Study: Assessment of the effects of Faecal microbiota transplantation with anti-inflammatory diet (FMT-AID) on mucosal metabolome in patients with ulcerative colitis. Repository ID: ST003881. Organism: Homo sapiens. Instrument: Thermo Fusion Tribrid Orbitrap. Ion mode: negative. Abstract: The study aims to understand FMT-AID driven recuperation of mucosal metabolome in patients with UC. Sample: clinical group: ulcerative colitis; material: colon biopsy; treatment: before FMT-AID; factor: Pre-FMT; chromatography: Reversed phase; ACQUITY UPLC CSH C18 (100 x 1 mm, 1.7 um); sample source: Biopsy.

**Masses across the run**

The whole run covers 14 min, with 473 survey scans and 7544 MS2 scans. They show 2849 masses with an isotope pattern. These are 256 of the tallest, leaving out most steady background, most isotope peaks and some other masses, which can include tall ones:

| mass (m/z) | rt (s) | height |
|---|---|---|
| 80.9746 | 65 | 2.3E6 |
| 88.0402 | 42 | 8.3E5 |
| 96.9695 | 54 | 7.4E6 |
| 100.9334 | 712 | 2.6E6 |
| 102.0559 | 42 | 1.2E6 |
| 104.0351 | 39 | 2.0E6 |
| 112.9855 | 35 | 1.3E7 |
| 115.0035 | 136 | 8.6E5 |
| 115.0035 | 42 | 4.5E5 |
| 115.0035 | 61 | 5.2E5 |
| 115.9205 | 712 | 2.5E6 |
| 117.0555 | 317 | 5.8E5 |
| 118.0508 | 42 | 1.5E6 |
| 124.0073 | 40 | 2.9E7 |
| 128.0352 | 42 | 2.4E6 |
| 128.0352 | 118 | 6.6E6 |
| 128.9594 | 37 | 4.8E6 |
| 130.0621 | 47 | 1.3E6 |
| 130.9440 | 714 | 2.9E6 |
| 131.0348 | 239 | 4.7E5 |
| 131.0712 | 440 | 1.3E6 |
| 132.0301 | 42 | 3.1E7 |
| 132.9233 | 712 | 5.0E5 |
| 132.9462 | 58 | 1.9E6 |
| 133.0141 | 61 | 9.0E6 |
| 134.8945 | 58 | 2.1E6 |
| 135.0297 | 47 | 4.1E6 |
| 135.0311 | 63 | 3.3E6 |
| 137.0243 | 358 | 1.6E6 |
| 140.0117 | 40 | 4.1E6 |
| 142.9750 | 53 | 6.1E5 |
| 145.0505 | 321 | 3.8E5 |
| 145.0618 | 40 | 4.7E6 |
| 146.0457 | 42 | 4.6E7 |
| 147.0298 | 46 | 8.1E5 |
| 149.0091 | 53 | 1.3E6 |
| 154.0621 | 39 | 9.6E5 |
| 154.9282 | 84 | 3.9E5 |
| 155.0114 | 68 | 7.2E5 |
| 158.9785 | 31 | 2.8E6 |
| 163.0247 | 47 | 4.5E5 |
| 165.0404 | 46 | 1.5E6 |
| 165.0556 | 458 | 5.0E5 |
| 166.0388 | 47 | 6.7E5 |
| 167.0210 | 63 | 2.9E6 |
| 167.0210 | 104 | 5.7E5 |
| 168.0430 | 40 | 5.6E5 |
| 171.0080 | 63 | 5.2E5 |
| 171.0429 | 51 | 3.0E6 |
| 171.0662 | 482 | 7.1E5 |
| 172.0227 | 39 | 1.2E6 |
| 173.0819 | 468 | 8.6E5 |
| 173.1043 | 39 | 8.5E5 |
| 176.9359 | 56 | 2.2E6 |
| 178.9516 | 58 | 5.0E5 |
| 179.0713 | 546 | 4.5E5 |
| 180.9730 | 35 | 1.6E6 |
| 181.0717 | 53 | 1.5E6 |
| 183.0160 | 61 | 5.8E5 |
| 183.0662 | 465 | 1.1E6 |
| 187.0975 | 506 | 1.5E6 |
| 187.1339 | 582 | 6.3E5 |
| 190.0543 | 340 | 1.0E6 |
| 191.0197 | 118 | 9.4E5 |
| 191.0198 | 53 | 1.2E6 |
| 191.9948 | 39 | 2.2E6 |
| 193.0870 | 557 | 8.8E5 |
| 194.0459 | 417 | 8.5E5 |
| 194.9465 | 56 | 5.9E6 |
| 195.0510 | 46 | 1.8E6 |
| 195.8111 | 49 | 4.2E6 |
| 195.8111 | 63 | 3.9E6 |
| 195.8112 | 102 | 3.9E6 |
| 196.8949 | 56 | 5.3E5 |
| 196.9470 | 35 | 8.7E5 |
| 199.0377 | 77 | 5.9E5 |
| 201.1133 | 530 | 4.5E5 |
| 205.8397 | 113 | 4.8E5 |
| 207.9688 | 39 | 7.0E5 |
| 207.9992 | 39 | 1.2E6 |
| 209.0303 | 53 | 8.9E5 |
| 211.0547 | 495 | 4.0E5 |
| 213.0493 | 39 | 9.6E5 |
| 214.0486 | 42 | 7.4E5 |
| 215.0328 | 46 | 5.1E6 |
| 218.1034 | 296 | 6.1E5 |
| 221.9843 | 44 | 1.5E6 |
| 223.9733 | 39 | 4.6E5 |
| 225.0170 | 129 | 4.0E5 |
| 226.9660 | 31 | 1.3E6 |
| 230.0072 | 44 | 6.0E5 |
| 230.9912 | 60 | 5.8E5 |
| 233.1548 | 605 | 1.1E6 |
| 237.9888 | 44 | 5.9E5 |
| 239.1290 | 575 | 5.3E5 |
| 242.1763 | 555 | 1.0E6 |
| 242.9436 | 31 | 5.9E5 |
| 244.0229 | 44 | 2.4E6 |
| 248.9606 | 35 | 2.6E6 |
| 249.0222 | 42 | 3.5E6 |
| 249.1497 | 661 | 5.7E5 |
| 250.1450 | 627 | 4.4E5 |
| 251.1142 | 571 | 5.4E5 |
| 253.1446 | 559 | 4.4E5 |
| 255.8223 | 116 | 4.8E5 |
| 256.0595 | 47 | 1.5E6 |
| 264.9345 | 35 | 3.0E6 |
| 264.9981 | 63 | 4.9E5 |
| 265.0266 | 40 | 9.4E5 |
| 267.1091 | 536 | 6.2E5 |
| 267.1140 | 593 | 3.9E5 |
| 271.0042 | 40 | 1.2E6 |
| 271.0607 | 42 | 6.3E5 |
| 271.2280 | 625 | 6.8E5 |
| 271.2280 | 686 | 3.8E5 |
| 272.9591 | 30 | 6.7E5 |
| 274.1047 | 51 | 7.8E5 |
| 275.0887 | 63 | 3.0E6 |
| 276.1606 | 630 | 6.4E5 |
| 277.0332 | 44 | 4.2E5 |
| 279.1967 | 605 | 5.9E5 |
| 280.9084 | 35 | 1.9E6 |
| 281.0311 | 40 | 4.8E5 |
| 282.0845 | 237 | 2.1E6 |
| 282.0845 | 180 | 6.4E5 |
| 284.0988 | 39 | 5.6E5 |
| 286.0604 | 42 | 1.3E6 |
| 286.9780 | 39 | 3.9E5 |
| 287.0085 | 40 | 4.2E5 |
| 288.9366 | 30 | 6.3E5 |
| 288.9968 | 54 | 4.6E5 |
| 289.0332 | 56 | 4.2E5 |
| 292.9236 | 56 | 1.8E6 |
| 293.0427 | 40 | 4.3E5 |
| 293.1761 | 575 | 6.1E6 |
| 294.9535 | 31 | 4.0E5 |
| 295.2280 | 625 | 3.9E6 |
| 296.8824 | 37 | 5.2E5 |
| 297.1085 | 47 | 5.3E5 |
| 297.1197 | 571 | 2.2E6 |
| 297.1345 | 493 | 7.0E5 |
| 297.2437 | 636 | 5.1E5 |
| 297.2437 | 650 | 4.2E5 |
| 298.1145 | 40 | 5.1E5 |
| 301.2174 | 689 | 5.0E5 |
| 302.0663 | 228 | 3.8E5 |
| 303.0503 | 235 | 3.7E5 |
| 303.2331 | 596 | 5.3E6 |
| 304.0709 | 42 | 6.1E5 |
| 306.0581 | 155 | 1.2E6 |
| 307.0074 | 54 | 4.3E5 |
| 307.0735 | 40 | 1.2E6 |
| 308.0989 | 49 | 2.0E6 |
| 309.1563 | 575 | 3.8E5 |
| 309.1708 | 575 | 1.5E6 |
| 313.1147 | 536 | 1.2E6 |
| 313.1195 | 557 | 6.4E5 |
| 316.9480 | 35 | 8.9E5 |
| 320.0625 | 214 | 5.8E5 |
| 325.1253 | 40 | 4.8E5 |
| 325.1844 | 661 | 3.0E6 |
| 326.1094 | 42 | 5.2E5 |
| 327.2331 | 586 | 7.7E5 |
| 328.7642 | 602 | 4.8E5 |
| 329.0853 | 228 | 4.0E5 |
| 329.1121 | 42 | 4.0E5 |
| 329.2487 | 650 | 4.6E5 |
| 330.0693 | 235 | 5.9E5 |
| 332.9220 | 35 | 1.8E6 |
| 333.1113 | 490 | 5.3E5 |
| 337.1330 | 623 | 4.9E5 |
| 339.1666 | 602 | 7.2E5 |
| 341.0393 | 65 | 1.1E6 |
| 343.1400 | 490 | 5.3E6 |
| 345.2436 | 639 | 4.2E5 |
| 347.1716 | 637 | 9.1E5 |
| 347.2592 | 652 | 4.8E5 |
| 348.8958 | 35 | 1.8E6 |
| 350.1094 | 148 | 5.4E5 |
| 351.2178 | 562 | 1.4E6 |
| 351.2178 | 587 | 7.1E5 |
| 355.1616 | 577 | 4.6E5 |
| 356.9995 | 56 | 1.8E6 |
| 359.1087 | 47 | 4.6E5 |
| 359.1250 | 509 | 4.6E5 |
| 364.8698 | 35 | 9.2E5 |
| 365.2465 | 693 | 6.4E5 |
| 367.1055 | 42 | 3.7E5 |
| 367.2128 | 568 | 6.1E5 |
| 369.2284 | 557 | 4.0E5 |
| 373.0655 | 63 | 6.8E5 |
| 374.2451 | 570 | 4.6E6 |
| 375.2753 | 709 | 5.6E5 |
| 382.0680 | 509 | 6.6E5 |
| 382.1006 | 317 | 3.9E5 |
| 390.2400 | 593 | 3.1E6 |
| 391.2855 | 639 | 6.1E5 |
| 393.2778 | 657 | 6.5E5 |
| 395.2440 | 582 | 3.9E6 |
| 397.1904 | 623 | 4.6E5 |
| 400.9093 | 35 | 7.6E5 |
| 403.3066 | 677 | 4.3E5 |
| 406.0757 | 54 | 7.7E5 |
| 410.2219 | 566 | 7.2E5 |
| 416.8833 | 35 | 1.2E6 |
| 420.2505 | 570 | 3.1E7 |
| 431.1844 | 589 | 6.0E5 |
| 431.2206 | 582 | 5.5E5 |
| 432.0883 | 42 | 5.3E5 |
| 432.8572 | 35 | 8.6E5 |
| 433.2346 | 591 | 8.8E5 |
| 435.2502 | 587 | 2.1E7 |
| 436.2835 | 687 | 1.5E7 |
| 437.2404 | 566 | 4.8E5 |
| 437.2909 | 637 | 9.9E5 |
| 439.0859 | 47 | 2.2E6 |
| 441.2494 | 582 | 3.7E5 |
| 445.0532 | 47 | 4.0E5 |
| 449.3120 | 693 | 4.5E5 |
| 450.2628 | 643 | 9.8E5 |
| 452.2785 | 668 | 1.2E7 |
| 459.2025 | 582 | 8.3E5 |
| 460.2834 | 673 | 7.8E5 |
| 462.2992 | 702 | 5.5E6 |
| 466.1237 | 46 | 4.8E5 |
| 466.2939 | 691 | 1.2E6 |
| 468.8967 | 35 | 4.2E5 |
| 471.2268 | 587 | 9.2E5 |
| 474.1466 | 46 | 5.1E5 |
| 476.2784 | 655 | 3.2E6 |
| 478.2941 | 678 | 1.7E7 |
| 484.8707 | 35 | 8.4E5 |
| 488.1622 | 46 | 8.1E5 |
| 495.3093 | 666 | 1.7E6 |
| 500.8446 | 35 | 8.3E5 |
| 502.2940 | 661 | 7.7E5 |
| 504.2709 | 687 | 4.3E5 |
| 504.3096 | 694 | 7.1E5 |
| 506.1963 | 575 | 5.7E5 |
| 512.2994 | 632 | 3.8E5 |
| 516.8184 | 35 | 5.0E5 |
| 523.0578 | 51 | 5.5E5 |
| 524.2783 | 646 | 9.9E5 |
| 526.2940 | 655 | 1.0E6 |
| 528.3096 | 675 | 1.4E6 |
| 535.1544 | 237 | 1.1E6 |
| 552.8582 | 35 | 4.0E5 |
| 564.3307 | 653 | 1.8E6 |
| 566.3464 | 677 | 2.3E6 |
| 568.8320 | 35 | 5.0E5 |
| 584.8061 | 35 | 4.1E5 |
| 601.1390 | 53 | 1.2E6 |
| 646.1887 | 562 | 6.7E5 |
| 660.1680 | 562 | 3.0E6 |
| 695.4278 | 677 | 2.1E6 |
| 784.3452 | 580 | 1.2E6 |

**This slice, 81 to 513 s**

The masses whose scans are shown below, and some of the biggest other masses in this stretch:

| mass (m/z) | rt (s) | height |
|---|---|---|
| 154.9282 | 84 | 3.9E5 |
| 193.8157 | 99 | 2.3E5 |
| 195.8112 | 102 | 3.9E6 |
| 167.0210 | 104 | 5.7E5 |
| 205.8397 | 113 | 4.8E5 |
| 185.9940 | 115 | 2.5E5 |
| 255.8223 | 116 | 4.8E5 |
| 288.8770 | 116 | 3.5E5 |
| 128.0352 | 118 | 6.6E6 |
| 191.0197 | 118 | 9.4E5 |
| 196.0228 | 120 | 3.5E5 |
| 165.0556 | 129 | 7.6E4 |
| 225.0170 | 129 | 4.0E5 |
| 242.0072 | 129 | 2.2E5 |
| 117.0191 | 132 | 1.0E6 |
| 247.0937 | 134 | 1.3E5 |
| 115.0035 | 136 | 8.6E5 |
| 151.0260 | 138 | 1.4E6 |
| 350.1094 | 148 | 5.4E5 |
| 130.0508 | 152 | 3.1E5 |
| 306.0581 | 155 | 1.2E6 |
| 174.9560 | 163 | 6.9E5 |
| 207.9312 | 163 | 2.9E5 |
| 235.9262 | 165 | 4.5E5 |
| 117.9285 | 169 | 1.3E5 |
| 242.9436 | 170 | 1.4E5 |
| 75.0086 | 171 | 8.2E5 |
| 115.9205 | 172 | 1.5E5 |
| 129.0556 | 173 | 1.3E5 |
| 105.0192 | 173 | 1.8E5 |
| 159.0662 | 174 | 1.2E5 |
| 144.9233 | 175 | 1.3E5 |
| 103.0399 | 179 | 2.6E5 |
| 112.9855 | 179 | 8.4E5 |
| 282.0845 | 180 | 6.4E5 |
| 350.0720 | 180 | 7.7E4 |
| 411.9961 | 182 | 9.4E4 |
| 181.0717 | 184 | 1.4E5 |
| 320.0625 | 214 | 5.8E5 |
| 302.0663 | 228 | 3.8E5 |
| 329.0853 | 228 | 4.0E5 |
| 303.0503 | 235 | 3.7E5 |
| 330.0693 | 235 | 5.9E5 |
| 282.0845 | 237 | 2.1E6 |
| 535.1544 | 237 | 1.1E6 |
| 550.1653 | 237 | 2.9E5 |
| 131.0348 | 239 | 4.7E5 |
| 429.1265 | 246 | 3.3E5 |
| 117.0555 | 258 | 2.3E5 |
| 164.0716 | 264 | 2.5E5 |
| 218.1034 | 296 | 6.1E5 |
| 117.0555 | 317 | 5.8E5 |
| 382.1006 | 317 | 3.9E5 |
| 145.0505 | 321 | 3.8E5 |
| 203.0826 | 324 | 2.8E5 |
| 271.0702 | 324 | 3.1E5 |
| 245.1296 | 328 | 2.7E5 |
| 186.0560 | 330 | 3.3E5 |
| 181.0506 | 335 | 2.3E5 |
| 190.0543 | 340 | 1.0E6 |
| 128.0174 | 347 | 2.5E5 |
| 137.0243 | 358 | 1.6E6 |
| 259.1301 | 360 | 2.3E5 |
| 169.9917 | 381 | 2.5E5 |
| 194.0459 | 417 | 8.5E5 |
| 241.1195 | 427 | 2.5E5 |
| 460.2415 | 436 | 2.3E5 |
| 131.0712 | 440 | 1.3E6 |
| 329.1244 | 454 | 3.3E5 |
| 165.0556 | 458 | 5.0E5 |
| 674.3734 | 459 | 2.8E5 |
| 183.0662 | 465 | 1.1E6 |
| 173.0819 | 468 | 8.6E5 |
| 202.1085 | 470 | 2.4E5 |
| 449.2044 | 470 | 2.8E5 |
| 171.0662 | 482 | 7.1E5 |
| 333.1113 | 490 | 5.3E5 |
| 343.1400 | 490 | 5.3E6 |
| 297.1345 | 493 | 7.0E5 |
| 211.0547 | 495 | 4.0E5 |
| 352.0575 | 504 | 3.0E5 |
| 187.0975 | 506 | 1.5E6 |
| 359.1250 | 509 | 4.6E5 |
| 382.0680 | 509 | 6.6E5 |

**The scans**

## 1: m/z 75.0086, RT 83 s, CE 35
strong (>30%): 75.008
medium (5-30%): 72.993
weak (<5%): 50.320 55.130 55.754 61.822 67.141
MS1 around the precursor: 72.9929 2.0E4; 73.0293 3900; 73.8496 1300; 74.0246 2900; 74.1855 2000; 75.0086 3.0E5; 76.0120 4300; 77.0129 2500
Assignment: The ion is C2H3O3-. This scan alone may not settle the call.

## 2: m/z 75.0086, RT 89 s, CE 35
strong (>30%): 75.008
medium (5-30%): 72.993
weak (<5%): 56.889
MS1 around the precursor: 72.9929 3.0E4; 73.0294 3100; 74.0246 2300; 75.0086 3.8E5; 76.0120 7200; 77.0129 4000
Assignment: The ion is C2H3O3-. This scan alone may not settle the call.

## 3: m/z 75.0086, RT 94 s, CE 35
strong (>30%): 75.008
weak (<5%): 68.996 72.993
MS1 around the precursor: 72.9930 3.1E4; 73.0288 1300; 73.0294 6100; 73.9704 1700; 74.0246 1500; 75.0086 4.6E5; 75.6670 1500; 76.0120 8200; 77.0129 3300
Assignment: The ion is C2H3O3-. This scan alone may not settle the call.

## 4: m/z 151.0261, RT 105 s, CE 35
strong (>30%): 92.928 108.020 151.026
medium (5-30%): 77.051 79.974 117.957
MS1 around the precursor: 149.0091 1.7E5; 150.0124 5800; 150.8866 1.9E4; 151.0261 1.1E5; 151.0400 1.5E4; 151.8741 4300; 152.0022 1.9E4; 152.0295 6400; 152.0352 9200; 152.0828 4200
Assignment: The ion is C5H3N4O2-.
Assigned peaks: 108.020 C4H2N3O- loss of HNCO | 151.026 C5H3N4O2- (precursor)

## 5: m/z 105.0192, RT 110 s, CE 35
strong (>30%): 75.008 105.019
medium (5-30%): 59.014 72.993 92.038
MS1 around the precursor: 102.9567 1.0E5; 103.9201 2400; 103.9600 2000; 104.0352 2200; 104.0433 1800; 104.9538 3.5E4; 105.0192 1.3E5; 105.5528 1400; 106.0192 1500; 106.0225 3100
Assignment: The ion is C3H5O4-. Likely class: Organooxygen compounds.
Assigned peaks: 59.014 C2H3O2- loss of CH2O2 | 72.993 C2HO3- loss of CH4O | 75.008 C2H3O3- loss of CH2O | 105.019 C3H5O4- (precursor)

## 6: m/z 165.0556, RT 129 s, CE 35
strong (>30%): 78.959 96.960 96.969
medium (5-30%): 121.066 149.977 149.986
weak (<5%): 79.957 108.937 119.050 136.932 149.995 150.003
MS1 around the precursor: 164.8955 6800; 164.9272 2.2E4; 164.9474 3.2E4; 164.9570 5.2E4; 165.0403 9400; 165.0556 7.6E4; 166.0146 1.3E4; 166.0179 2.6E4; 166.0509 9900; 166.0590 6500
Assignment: The ion is C9H9O3-. Much of the strong signal is not assigned to this ion. The spectrum may be mixed.

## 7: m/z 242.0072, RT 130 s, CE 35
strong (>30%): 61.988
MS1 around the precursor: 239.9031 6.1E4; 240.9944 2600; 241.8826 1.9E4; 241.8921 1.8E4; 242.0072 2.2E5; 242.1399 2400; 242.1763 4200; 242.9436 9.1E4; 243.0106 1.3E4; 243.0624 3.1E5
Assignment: Level 4: C5H9NO8P-.

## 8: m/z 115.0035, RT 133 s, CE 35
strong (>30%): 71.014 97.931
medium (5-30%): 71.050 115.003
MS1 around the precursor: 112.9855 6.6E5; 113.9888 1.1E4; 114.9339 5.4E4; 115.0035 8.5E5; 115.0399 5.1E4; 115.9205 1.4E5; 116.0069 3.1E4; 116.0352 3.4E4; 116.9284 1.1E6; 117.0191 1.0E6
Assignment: Ion C4H3O4-, likely [M-H]- of C4H4O4; structure open.
Candidates for C4H4O4 [M-H]-, with the chance of each: Fumaric acid, O=C(O)C=CC(=O)O 36% | 5,5-dihydroxyfuran-2-one, O=C1C=CC(O)(O)O1 11% | 3-hydroxy-4-oxobut-2-enoic acid, O=CC(O)=CC(=O)O 8% | not listed 45%
Assigned peaks: 71.014 C3H3O2- loss of CO2 | 115.003 C4H3O4- (precursor)

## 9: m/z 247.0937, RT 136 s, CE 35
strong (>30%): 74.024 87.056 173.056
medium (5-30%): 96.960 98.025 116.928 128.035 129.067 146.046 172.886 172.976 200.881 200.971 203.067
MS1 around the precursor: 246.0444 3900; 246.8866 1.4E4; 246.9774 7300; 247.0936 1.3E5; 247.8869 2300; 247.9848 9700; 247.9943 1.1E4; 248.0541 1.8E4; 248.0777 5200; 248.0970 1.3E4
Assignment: The ion is C9H15N2O6-. Likely class: Carboxylic acids and derivatives.
Assigned peaks: 74.024 C2H4NO2- | 87.056 C3H7N2O- | 98.025 C4H4NO2- | 128.035 C5H6NO3- | 129.067 C5H9N2O2- | 146.046 C5H8NO4- | 173.056 C6H9N2O4- loss of C3H6O2 | 203.067 C7H11N2O5- loss of C2H4O

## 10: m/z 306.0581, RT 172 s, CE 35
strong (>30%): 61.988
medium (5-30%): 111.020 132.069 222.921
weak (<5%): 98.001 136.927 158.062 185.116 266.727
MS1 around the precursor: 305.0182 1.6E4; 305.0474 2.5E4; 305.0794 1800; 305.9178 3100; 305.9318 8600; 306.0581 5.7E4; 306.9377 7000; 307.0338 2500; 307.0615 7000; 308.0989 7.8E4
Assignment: Tentative formulas, best first: C9H12N3O9-, score 0.87.

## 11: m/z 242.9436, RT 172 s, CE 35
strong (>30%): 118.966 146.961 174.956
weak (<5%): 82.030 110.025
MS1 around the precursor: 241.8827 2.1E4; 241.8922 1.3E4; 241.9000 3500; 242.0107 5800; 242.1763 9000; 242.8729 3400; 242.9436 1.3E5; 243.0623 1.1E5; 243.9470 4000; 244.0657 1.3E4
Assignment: Likely inorganic or metal-containing ion. This scan alone may not settle the call.

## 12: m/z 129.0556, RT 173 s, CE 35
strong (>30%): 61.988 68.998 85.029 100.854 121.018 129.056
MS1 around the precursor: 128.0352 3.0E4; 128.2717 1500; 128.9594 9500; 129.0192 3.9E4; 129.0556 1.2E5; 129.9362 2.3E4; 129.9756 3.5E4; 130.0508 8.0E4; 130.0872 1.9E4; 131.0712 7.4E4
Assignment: The ion is C6H9O3-.

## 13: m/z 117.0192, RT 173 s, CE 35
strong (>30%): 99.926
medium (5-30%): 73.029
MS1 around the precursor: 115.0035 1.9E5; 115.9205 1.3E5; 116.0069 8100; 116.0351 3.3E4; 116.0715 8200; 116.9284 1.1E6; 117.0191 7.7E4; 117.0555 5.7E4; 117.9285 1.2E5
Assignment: Best ion formula, uncertain: C4H5O4-. This scan alone may not settle the call. Much of the strong signal is not assigned to this ion. The spectrum may be mixed.

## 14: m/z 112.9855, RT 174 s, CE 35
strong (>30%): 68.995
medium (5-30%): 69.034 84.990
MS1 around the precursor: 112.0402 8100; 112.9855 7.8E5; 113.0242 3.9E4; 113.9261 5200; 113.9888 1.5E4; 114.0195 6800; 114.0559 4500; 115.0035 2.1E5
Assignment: Likely Trifluoroacetic acid, O=C(O)C(F)(F)F (C2HF3O2, [M-H]-). Likely class: Carboxylic acids and derivatives.
Candidates for C2HF3O2 [M-H]-, with the chance of each: Trifluoroacetic acid, O=C(O)C(F)(F)F 81% | not listed 19%
Assigned peaks: 68.995 CF3- loss of CO2 | 84.990 CF3O- loss of CO

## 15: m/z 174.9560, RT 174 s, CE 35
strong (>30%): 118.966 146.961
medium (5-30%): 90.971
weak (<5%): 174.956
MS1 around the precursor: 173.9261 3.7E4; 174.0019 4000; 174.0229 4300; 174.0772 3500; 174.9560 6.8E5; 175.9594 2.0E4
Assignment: Reads as calcium adduct ion (CaC3H3O6-).

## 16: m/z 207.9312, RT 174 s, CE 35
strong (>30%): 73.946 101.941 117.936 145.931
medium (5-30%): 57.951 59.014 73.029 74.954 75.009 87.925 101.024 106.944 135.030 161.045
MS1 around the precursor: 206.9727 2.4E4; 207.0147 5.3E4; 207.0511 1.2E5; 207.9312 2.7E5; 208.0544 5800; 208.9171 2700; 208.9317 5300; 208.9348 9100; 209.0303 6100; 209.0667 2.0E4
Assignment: Likely inorganic or metal-containing ion.

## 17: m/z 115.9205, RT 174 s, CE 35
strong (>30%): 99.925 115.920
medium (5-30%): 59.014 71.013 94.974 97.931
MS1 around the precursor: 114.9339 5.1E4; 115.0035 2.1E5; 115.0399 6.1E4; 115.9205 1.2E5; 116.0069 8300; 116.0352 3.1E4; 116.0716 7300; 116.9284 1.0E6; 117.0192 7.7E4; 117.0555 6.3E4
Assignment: Likely inorganic or metal-containing ion.

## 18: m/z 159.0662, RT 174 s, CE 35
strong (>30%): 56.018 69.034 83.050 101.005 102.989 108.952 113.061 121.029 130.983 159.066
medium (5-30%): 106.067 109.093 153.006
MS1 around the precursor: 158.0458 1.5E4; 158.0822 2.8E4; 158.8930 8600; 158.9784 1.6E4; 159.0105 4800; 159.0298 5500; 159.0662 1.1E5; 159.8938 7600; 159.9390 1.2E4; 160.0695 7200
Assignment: Best ion formula, uncertain: C7H11O4-.

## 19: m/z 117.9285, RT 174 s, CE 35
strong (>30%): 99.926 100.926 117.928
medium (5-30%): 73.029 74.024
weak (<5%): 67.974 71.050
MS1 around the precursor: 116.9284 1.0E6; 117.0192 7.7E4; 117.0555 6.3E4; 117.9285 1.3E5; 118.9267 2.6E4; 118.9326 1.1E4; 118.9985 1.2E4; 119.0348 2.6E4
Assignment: Likely inorganic or metal-containing ion.

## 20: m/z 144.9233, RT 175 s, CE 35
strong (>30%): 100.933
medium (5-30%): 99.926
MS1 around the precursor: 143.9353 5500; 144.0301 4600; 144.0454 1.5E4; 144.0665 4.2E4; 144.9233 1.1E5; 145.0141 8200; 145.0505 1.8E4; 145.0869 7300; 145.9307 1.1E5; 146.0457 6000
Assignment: Likely inorganic or metal-containing ion.

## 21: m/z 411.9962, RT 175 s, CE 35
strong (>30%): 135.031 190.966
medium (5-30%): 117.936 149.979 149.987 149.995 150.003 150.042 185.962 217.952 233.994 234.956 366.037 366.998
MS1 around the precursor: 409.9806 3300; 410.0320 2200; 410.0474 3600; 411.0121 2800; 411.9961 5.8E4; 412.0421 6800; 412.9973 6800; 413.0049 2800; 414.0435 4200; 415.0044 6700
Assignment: Unknown.

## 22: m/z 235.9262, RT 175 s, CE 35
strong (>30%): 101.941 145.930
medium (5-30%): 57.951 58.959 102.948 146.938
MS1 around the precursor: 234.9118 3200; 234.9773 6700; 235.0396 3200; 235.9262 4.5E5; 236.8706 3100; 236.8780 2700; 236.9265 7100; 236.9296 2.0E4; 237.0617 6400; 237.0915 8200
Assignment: Likely inorganic or metal-containing ion.

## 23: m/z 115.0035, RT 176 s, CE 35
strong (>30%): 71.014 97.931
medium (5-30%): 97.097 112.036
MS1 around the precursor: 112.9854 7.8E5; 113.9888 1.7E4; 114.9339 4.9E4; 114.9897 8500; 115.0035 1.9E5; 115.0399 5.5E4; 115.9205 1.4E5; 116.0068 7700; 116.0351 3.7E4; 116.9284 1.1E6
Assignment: Best ion formula, uncertain: C4H3O4-.

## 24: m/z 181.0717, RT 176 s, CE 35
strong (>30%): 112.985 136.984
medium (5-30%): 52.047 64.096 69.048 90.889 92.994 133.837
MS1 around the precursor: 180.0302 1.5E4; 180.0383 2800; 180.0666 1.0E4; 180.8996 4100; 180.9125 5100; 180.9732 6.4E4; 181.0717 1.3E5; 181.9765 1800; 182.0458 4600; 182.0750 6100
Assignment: Best ion formula, uncertain: C6H13O6-. Much of the strong signal is not assigned to this ion.

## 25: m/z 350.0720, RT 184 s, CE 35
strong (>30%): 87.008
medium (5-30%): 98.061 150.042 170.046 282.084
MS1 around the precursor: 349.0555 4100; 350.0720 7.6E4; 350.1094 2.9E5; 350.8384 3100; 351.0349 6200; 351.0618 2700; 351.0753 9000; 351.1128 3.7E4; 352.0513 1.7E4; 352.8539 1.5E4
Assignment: The ion is C11H13N5NaO7-. Another ion of the same compound would help confirm this.
Assigned peaks: 87.008 C3H3O3- | 98.061 C5H8NO- | 150.042 C5H4N5O- | 170.046 C7H8NO4- | 282.084 C10H12N5O5- loss of CHNaO2

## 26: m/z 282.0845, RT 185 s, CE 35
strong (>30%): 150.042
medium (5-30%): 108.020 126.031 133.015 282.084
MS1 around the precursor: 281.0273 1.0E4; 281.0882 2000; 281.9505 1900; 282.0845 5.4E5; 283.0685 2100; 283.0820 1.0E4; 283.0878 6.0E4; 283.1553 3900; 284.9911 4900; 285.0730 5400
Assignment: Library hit: Guanosine; C10H13N5O5; [M-H]-; N=c1nc(O)c2ncn(C3OC(CO)C(O)C3O)c2[nH]1. Belongs to Nucleosides, nucleotides, and analogues / Purine nucleosides.
Assigned peaks: 108.020 C4H2N3O- | 126.031 C4H4N3O2- | 150.042 C5H4N5O- (piece *n1cnc2c(O)nc(=N)[nH]c21) | 282.084 C10H12N5O5- (precursor)

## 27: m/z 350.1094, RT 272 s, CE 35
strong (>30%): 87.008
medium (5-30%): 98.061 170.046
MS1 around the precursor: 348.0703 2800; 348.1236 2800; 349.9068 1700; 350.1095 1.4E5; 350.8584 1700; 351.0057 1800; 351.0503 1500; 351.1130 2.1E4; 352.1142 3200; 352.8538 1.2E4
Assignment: The ion is C13H20NO10-. Likely class: Organooxygen compounds.
Assigned peaks: 87.008 C3H3O3- | 98.061 C5H8NO- | 170.046 C7H8NO4-

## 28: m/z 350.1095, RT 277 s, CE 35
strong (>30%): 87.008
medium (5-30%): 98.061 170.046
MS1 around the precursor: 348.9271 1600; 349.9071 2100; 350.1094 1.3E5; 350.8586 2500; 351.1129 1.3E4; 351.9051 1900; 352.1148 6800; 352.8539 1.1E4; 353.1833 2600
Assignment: Ion C13H20NO10-, likely [M-H]- of C13H21NO10; structure open. Likely class: Organooxygen compounds.
Candidates for C13H21NO10 [M-H]-, with the chance of each: N-Acetyl-9-O-acetylneuraminic acid, CC(=O)NC1C(O)CC(O)(C(=O)O)OC1C(O)C(O)COC(C)=O 47% | 7-O-Acetyl-N-acetylneuraminic acid, CC(=O)NC1C(O)CC(O)(C(=O)O)OC1C(OC(C)=O)C(O)CO 10% | CC(=O)NC(C(O)CC(=O)C(=O)O)C(O)C(O)C(O)COC(C)=O 5% | CC(=O)NC1C(O)CC(O)(C(=O)O)OC1C(O)C(CO)OC(C)=O 4% | CC(=O)NC1C(OC(C)=O)CC(O)(C(=O)O)OC1C(O)C(O)CO 3% | not listed 31%
Assigned peaks: 87.008 C3H3O3- | 98.061 C5H8NO- | 170.046 C7H8NO4-

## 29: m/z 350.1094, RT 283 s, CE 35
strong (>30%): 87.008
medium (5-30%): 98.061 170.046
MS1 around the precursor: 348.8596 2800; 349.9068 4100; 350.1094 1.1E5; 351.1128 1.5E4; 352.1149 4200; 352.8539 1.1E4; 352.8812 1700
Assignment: Ion C13H20NO10-, likely [M-H]- of C13H21NO10; structure open. Likely class: Organooxygen compounds.
Candidates for C13H21NO10 [M-H]-, with the chance of each: N-Acetyl-9-O-acetylneuraminic acid, CC(=O)NC1C(O)CC(O)(C(=O)O)OC1C(O)C(O)COC(C)=O 47% | 7-O-Acetyl-N-acetylneuraminic acid, CC(=O)NC1C(O)CC(O)(C(=O)O)OC1C(OC(C)=O)C(O)CO 10% | CC(=O)NC(C(O)CC(=O)C(=O)O)C(O)C(O)C(O)COC(C)=O 5% | CC(=O)NC1C(O)CC(O)(C(=O)O)OC1C(O)C(CO)OC(C)=O 4% | CC(=O)NC1C(OC(C)=O)CC(O)(C(=O)O)OC1C(O)C(O)CO 3% | not listed 31%
Assigned peaks: 87.008 C3H3O3- | 98.061 C5H8NO- | 170.046 C7H8NO4-

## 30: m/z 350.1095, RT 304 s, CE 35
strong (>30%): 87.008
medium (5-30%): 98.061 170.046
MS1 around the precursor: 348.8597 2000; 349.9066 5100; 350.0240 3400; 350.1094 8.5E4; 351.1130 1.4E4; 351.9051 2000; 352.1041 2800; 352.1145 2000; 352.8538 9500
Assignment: The ion is C13H20NO10-. Likely class: Organooxygen compounds.
Assigned peaks: 87.008 C3H3O3- | 98.061 C5H8NO- | 170.046 C7H8NO4-

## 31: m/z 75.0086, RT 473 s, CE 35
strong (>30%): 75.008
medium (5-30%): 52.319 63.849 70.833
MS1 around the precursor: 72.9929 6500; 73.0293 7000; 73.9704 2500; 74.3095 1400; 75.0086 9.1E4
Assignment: The ion is C2H3O3-. May be an in-source fragment.

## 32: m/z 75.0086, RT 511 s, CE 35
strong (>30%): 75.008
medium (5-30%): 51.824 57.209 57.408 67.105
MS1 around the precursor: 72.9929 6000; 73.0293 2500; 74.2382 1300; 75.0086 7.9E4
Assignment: The ion is C2H3O3-. May be an in-source fragment.

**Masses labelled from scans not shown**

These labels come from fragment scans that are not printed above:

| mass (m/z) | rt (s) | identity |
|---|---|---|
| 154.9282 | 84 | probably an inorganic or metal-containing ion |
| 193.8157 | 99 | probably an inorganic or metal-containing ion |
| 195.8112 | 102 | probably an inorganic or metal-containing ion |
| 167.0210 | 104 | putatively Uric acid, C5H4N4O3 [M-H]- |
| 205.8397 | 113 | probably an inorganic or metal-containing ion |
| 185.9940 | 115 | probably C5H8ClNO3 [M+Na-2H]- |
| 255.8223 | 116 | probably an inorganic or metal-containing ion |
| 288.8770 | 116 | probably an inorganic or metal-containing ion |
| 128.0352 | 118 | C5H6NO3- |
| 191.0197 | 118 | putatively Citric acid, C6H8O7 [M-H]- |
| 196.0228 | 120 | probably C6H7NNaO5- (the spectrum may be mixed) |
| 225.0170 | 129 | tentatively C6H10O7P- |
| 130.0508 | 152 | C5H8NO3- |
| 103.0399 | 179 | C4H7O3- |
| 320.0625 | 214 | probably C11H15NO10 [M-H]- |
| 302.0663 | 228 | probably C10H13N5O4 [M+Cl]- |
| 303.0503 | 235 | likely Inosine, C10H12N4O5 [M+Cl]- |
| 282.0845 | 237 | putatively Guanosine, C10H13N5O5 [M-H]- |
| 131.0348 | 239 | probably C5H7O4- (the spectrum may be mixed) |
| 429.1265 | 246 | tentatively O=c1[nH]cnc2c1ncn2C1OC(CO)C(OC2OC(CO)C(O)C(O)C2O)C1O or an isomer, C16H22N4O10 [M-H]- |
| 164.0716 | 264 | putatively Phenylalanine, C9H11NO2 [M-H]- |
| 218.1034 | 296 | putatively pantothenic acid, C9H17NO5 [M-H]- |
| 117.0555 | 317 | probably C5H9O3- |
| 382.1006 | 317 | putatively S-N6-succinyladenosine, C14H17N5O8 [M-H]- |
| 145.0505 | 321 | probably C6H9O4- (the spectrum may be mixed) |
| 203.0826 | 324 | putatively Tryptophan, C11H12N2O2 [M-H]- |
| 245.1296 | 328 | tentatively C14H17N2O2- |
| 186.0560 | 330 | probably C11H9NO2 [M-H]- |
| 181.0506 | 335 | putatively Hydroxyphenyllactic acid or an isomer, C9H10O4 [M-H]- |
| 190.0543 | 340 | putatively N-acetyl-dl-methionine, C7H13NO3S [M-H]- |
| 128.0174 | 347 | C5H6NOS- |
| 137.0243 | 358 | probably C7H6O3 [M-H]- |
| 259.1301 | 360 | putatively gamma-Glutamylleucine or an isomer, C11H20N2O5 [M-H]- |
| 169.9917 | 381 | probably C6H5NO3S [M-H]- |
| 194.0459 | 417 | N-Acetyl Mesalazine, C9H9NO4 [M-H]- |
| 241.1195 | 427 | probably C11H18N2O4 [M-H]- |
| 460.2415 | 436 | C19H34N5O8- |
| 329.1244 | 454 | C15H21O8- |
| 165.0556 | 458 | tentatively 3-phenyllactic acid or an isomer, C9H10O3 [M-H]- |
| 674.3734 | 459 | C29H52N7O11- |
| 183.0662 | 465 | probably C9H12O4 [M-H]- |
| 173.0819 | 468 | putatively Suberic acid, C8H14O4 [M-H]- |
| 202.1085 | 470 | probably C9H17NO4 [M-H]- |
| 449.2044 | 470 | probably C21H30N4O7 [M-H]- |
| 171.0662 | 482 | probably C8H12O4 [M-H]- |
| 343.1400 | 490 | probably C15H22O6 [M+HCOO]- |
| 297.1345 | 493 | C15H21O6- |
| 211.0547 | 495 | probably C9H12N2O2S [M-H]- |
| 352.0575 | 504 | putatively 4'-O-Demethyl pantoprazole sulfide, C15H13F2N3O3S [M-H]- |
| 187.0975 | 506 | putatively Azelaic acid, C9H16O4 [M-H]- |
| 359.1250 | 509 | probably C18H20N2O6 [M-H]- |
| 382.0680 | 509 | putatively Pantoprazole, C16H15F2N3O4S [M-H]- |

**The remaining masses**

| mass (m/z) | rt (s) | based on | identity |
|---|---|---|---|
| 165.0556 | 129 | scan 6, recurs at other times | probably C9H9O3- (the spectrum may be mixed) (perhaps background, or a peak's tail) |
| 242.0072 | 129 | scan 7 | C5H9NO8P- |
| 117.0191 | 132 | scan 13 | tentatively C4H5O4- (the spectrum may be mixed) |
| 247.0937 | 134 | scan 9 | C9H15N2O6- |
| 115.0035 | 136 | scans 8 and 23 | probably C4H4O4 [M-H]- |
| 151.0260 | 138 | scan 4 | C5H3N4O2- |
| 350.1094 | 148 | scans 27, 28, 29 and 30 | probably C13H21NO10 [M-H]- |
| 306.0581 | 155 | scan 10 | unknown |
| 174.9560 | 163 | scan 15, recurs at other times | probably a calcium adduct ion (perhaps background, or a peak's tail) |
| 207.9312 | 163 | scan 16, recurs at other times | probably an inorganic or metal-containing ion (perhaps background, or a peak's tail) |
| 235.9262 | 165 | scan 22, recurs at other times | probably an inorganic or metal-containing ion (perhaps background, or a peak's tail) |
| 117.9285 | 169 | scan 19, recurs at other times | probably an inorganic or metal-containing ion (perhaps background, or a peak's tail) |
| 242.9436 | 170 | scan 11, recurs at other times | probably an inorganic or metal-containing ion (perhaps background, or a peak's tail) |
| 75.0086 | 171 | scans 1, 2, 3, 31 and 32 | probably C2H3O3- |
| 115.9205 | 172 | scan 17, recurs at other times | probably an inorganic or metal-containing ion (perhaps background, or a peak's tail) |
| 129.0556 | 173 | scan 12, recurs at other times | probably C6H9O3- (perhaps background, or a peak's tail) |
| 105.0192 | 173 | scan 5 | C3H5O4- |
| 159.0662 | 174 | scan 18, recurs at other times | tentatively C7H11O4- (perhaps background, or a peak's tail) |
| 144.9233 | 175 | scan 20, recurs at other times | probably an inorganic or metal-containing ion (perhaps background, or a peak's tail) |
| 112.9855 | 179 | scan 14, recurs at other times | likely Trifluoroacetic acid, C2HF3O2 [M-H]-, usually a lab contaminant (perhaps background, or a peak's tail) |
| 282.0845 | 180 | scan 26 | putatively Guanosine, C10H13N5O5 [M-H]- |
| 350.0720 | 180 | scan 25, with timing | probably [M-H+HCOONa]- of the molecule that gives 282.0845 (putatively Guanosine) |
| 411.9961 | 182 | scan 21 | unknown |
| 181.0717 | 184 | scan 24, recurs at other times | tentatively C6H13O6- (the spectrum may be mixed) (perhaps background, or a peak's tail) |
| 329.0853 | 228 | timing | probably [M+NO3]- of the molecule that gives 302.0663 (C10H13N5O4) |
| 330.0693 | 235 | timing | probably [M+NO3]- of the molecule that gives 303.0503 (likely Inosine) |
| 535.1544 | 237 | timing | probably [2M-H]- of the molecule that gives 303.0503 (likely Inosine) |
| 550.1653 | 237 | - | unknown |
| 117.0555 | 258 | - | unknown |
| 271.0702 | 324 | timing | probably [M-H+HCOONa]- of the molecule that gives 203.0826 (putatively Tryptophan) |
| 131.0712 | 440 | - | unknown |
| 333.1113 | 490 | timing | probably [M+Cl]- of the molecule that gives 343.1400 (C15H22O6) |

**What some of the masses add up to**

- At 180 s, 2 masses probably come from one molecule, putatively Guanosine (C10H13N5O5): 282.0845 [M-H]- and 350.0720 [M-H+HCOONa]-.
- At 228 s, 2 masses probably come from one molecule, C10H13N5O4: 302.0663 [M+Cl]- and 329.0853 [M+NO3]-.
- At 235 s, 3 masses probably come from one molecule, likely Inosine (C10H12N4O5): 303.0503 [M+Cl]-, 330.0693 [M+NO3]- and 535.1544 [2M-H]-.
- At 324 s, 2 masses probably come from one molecule, putatively Tryptophan (C11H12N2O2): 203.0826 [M-H]- and 271.0702 [M-H+HCOONa]-.
- At 490 s, 2 masses probably come from one molecule, C15H22O6: 343.1400 [M+HCOO]- and 333.1113 [M+Cl]-.